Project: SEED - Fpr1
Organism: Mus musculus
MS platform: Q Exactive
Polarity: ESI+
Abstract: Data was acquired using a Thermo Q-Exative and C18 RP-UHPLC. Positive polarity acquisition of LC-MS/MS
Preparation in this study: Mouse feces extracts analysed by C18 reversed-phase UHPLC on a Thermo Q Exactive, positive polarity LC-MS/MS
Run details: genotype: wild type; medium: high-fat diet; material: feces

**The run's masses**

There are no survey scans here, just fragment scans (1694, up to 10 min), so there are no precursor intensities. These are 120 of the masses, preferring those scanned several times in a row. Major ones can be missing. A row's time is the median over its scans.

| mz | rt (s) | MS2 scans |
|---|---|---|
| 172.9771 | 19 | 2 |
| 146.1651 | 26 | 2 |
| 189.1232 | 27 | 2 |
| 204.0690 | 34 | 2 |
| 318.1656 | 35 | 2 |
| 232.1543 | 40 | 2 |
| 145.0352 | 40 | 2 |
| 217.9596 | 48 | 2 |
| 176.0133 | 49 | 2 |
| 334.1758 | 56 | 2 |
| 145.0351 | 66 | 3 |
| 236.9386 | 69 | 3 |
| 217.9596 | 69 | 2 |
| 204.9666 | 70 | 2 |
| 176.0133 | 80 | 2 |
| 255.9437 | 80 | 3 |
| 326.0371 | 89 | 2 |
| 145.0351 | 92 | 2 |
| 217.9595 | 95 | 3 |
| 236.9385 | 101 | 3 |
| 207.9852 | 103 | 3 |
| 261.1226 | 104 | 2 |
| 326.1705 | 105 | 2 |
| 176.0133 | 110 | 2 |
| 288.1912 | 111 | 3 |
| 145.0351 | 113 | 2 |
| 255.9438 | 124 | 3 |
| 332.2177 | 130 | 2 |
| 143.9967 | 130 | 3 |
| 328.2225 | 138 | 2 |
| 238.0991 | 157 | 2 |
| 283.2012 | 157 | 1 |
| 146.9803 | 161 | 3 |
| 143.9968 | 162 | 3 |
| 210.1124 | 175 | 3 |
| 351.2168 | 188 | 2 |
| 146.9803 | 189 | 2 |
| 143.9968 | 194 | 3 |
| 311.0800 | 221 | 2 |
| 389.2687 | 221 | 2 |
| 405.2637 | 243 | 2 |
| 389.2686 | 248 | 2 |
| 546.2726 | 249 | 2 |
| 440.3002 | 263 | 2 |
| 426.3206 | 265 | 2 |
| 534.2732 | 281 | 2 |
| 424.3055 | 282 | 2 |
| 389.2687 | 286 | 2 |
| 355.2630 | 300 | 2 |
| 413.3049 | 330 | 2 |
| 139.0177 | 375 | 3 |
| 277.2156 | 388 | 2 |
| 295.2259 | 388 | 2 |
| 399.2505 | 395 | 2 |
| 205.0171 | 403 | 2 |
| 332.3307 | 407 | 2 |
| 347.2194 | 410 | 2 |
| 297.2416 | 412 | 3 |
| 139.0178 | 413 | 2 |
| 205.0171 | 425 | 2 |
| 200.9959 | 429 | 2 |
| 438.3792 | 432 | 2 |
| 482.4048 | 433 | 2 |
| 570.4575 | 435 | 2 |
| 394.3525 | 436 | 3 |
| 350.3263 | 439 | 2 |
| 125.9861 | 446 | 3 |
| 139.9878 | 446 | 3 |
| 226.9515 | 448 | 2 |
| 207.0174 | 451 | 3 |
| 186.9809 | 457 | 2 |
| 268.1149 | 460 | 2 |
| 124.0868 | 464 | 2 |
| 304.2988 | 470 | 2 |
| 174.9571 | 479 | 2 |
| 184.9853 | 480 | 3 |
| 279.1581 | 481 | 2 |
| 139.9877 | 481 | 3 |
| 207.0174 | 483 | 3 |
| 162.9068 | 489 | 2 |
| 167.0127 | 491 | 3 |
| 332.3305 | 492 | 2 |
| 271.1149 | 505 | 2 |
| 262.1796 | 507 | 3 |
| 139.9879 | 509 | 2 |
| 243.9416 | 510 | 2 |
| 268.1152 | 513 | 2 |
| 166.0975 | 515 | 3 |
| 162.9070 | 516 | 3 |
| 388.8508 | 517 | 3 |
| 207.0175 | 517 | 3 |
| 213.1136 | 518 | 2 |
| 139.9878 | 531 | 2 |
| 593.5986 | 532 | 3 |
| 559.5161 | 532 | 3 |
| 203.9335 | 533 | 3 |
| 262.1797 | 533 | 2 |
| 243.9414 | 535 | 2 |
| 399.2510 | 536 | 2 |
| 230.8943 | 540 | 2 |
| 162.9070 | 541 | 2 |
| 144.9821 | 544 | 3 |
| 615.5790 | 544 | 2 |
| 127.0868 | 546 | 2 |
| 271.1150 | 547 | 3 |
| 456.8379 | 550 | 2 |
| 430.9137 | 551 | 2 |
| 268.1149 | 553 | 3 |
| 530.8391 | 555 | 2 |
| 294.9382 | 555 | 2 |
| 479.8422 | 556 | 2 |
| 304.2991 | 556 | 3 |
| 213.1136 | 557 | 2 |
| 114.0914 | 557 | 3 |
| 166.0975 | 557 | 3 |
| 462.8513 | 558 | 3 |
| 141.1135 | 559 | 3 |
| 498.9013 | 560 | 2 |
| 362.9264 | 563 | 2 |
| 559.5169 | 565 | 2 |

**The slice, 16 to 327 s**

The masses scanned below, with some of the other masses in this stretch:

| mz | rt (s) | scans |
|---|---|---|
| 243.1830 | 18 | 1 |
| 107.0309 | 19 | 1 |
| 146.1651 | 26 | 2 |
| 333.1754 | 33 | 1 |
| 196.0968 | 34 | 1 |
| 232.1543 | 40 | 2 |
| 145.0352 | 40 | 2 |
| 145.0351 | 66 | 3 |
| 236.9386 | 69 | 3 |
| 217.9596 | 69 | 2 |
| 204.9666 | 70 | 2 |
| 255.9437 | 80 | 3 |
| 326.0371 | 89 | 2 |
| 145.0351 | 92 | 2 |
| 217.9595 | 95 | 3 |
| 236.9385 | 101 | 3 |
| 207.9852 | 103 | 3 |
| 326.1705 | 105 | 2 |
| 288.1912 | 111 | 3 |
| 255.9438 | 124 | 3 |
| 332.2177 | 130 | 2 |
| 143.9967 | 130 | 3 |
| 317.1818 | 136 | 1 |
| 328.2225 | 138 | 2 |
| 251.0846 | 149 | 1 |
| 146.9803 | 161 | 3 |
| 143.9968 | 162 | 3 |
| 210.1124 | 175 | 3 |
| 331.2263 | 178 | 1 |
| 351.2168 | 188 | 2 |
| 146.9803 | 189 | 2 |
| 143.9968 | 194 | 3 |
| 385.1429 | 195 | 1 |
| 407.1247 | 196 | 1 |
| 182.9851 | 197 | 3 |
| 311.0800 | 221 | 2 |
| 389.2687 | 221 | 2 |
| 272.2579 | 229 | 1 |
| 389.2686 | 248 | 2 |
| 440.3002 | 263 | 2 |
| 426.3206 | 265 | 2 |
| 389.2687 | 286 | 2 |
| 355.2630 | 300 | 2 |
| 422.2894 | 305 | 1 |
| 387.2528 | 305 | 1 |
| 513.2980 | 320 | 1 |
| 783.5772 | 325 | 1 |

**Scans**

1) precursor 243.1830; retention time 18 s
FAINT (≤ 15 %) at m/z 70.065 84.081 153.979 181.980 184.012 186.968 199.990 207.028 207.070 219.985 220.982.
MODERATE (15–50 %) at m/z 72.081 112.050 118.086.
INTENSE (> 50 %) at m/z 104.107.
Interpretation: Small ions: 118.086 C5H12NO2+, 112.050 C4H6N3O+, 104.107 C5H14NO+, 72.081 C4H10N+, 70.065 C4H8N+. No confident formula. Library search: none.

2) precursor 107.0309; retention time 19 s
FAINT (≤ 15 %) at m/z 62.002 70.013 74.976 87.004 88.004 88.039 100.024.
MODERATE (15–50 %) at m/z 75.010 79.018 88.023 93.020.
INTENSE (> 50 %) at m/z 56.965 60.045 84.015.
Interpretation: No confident formula. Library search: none.

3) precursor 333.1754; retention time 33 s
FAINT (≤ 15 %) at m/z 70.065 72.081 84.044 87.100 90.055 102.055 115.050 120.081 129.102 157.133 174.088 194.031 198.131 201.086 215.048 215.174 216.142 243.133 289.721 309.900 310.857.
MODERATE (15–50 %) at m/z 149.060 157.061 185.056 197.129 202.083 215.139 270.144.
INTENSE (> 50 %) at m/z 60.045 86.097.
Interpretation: Fragments: 86.097 C5H12N+, 60.045 C2H6NO+. [M+H]+ of C13H24N4O6; a weak lead is Leu-Asn-Ser, CC(C)CC(N)C(=O)NC(CC(N)=O)C(=O)NC(CO)C(=O)O or something close to it. Estimated probability 0.50.

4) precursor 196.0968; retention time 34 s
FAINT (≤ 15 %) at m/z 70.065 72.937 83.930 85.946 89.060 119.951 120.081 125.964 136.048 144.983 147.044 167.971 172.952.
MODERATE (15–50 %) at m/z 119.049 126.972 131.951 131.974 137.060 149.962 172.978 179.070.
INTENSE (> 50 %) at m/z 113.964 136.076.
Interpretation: Mass differences fit NH3 to 179.070, C2H4O2 to 136.076. Composition C10H14NO3+; not identified further. This scan alone may not settle the call.

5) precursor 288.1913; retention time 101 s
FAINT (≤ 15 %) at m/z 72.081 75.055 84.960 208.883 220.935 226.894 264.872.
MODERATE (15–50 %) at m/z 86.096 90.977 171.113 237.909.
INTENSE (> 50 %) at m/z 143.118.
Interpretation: Ion C13H26N3O4+, likely [M+H]+ of C13H25N3O4; structure open. This scan alone may not settle the call. Estimated probability 0.92.

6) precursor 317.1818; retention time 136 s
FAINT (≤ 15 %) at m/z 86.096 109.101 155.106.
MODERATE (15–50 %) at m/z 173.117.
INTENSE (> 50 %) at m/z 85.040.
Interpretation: Ranked ion formulas (unconfirmed): C13H25N4O5+, score 0.71. Top candidate: [M+H]+ of C13H24N4O5. Assuming C13H25N4O5+: fragments: 173.117 C9H17O3+, 155.106 C9H15O2+, 109.101 C8H13+, 86.096 C5H12N+, 85.040 C3H5N2O+. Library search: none.

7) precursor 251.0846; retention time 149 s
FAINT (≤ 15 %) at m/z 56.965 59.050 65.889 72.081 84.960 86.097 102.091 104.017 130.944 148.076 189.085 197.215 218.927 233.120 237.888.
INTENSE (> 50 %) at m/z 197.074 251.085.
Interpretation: Composition C12H15N2O2S+; not identified further. This scan alone may not settle the call. Estimated probability 0.97.

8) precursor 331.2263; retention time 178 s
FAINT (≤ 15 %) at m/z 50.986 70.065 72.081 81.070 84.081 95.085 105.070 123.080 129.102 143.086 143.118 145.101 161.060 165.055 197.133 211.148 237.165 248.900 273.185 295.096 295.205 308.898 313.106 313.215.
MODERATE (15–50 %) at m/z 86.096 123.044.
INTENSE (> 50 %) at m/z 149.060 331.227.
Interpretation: Small ions: 143.118 C7H15N2O+, 129.102 C6H13N2O+, 123.044 C7H7O2+, 86.096 C5H12N+, 72.081 C4H10N+. No confident formula. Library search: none.

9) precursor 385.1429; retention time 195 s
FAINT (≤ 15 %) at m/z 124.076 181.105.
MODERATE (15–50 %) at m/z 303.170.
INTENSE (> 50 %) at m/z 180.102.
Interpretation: Small ions: 124.076 C7H10NO+. Ranked ion formulas (unconfirmed): C17H25N2O6S+, score 0.19. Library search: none.

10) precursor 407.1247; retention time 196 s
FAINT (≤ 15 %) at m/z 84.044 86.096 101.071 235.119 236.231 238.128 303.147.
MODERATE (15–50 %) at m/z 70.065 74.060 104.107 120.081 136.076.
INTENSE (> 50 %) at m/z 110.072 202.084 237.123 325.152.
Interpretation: Small ions: 136.076 C8H10NO+, 120.081 C8H10N+, 110.072 C5H8N3+, 74.060 C3H8NO+, 70.065 C4H8N+. No confident formula. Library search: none.

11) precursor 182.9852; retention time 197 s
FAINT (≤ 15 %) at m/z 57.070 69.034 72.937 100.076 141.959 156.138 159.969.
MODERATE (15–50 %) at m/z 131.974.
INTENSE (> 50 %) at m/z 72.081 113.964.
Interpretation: Reads as iron adduct ion (FeC5H7N2O2+). Estimated probability 0.82.

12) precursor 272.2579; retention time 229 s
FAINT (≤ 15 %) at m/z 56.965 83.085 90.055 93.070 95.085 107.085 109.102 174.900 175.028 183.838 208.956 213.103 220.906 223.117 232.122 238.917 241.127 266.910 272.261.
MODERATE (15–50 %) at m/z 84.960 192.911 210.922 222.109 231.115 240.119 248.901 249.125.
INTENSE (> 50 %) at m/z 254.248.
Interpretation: Mass differences fit H2O to 254.248. Assigned ions: 254.248 C16H32NO+, 109.102 C8H13+, 107.085 C8H11+, 95.085 C7H11+. Best ion formula, uncertain: C16H34NO2+. Much of the strong signal is not assigned to this ion.

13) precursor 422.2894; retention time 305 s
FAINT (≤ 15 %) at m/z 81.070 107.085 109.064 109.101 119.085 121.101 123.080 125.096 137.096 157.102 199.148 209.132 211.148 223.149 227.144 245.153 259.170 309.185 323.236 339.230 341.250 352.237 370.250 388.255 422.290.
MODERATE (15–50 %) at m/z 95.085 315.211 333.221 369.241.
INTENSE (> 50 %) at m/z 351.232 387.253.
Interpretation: Mass differences fit H2O + NH3 to 387.253. Assigned product ions: 387.253 C24H35O4+, 351.232 C24H31O2+, 333.221 C24H29O+, 95.085 C7H11+. [M+NH4]+ of C24H36O5; a weak lead is 3a-7,12-diketo-cholanic-acid, CC(CCC(=O)O)C1CCC2C3C(=O)CC4CC(O)CCC4(C)C3CC(=O)C12C or something close to it. Estimated probability 0.63. Class: Steroids and steroid derivatives.
Structure candidates for C24H36O5 [M+NH4]+, most likely first:
  3a-7,12-diketo-cholanic-acid, CC(CCC(=O)O)C1CCC2C3C(=O)CC4CC(O)CCC4(C)C3CC(=O)C12C (16%)
  3alpha-Hydroxy-1,7-dioxo-5beta-cholan-24-oic Acid, CC(CCC(=O)O)C1CCC2C3C(=O)CC4CC(O)CC(=O)C4(C)C3CCC12C (5%)
  CC(CCC(=O)O)C1CCC2C3CC(=O)C4CC(=O)CCC4(C)C3CC(O)C12C (3%)
  not listed (76%)

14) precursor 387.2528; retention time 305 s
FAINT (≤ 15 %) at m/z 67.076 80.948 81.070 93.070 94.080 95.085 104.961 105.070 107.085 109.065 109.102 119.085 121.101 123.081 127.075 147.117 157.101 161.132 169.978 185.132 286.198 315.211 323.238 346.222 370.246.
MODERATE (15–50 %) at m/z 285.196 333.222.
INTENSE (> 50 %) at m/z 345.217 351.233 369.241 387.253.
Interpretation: Elutes with scan 13, and the two masses fit one molecule, C24H36O5, as [M+NH4]+ there and [M+H-H2O]+ here. That would make the ion C24H35O4+.
Structure candidates for C24H34O4 [M+H]+, most likely first:
  Bufalin, CC12CCC(O)CC1CCC1C2CCC2(C)C(c3ccc(=O)oc3)CCC12O (30%)
  CC12CCC(O)CC1CCC1C2CCC2(C)C3CCC12OC=C3C=CC(=O)O (9%)
  3,12-Dioxo-5beta-chol-14-en-24-oic Acid, CC(CCC(=O)O)C1CC=C2C3CCC4CC(=O)CCC4(C)C3CC(=O)C21C (9%)
  CC12CCC3(CO3)CC1CCC1C2CCC2(C)C(C3=CC(=O)OC3)CCC12O (6%)
  CC12CCC3C(C4CC4C4(O)CC(O)CCC34C)C1C1CC1C2(O)C#CCO (4%)
  not listed (42%)

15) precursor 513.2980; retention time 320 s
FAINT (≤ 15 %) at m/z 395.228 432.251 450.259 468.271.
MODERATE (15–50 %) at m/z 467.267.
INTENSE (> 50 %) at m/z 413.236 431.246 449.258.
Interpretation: Best ion formula, uncertain: C29H46KO5+. This ion alone may not settle the call. Much of the strong signal is not assigned to this ion.

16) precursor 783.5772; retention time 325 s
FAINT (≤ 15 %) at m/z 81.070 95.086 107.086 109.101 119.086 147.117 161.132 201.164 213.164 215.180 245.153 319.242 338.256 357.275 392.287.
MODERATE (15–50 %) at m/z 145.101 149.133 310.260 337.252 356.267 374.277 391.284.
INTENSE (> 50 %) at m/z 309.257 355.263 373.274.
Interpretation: Assigned ions: 373.274 C24H37O3+, 355.263 C24H35O2+, 309.257 C23H33+. Best ion formula, uncertain: C48H79O8+. Estimated probability 0.59.
Structure candidates for C48H78O8 [M+H]+, most likely first:
  CC(CCC(=O)OC1CCC2(C)C(C1)CC(O)C1C2CC(O)C2(C)C(C(C)CCC(=O)O)CCC12)C1CCC2C3CCC4CC(O)CCC4(C)C3CC(O)C12C (29%)
  CC(CCC(=O)O)C1CCC2C3C(O)CC4CC(OC(=O)CCC(C)C5CCC6C7C(O)CC8CC(O)CCC8(C)C7CC(O)C56C)CCC4(C)C3CCC12C (14%)
  CC(CCC(=O)OC1CCC2(C)C(C1)CC(O)C1C2CC(O)C2(C)C(C(C)CCC(=O)O)CCC12)C1CCC2C3C(O)CC4CC(O)CCC4(C)C3CCC12C (4%)
  not listed (53%)

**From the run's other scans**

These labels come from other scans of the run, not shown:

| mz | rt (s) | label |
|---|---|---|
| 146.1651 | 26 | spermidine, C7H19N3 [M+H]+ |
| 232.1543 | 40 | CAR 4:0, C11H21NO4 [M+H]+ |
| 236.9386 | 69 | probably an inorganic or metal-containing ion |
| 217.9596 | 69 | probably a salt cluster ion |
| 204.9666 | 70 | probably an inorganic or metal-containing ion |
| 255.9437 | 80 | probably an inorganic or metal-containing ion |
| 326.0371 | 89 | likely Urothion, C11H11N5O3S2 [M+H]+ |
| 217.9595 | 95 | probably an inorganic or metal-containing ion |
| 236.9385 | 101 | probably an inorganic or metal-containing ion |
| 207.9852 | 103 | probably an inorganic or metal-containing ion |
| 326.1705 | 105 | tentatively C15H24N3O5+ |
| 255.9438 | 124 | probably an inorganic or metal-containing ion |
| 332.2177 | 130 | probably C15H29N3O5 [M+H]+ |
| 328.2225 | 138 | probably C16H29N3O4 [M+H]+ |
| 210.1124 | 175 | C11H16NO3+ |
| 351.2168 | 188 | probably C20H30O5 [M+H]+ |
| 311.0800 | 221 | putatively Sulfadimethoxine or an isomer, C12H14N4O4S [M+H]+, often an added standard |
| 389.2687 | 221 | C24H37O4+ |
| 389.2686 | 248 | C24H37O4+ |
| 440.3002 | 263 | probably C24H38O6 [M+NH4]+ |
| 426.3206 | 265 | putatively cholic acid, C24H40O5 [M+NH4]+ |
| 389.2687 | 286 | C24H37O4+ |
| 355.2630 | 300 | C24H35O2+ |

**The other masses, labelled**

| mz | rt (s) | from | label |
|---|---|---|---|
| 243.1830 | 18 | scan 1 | unknown |
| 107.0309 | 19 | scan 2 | unknown |
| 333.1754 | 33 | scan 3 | tentatively Leu-Asn-Ser or an isomer, C13H24N4O6 [M+H]+ |
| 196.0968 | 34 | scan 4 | probably C10H14NO3+ |
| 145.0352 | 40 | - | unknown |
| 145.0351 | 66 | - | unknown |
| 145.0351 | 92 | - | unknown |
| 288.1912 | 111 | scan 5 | probably C13H25N3O4 [M+H]+ |
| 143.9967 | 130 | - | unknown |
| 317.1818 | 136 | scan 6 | unknown |
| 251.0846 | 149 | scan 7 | probably C12H15N2O2S+ |
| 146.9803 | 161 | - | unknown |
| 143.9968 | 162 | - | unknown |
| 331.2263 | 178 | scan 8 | unknown |
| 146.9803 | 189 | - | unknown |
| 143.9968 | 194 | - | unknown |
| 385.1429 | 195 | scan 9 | unknown |
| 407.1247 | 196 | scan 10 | unknown |
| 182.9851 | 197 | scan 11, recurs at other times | probably an iron adduct ion (perhaps background, or a peak's tail) |
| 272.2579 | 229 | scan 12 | tentatively C16H34NO2+ (the spectrum may be mixed) |
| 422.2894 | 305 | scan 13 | tentatively 3a-7,12-diketo-cholanic-acid or an isomer, C24H36O5 [M+NH4]+ |
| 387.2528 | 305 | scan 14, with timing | probably [M+H-H2O]+ of the molecule that gives 422.2894 (tentatively 3a-7,12-diketo-cholanic-acid or an isomer) |
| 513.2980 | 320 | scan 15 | tentatively C29H46KO5+ (the spectrum may be mixed) |
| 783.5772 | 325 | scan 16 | tentatively C48H79O8+ |

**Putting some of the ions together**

- At 305 s, 2 masses probably come from one molecule, tentatively 3a-7,12-diketo-cholanic-acid or an isomer (C24H36O5): 422.2894 [M+NH4]+ and 387.2528 [M+H-H2O]+.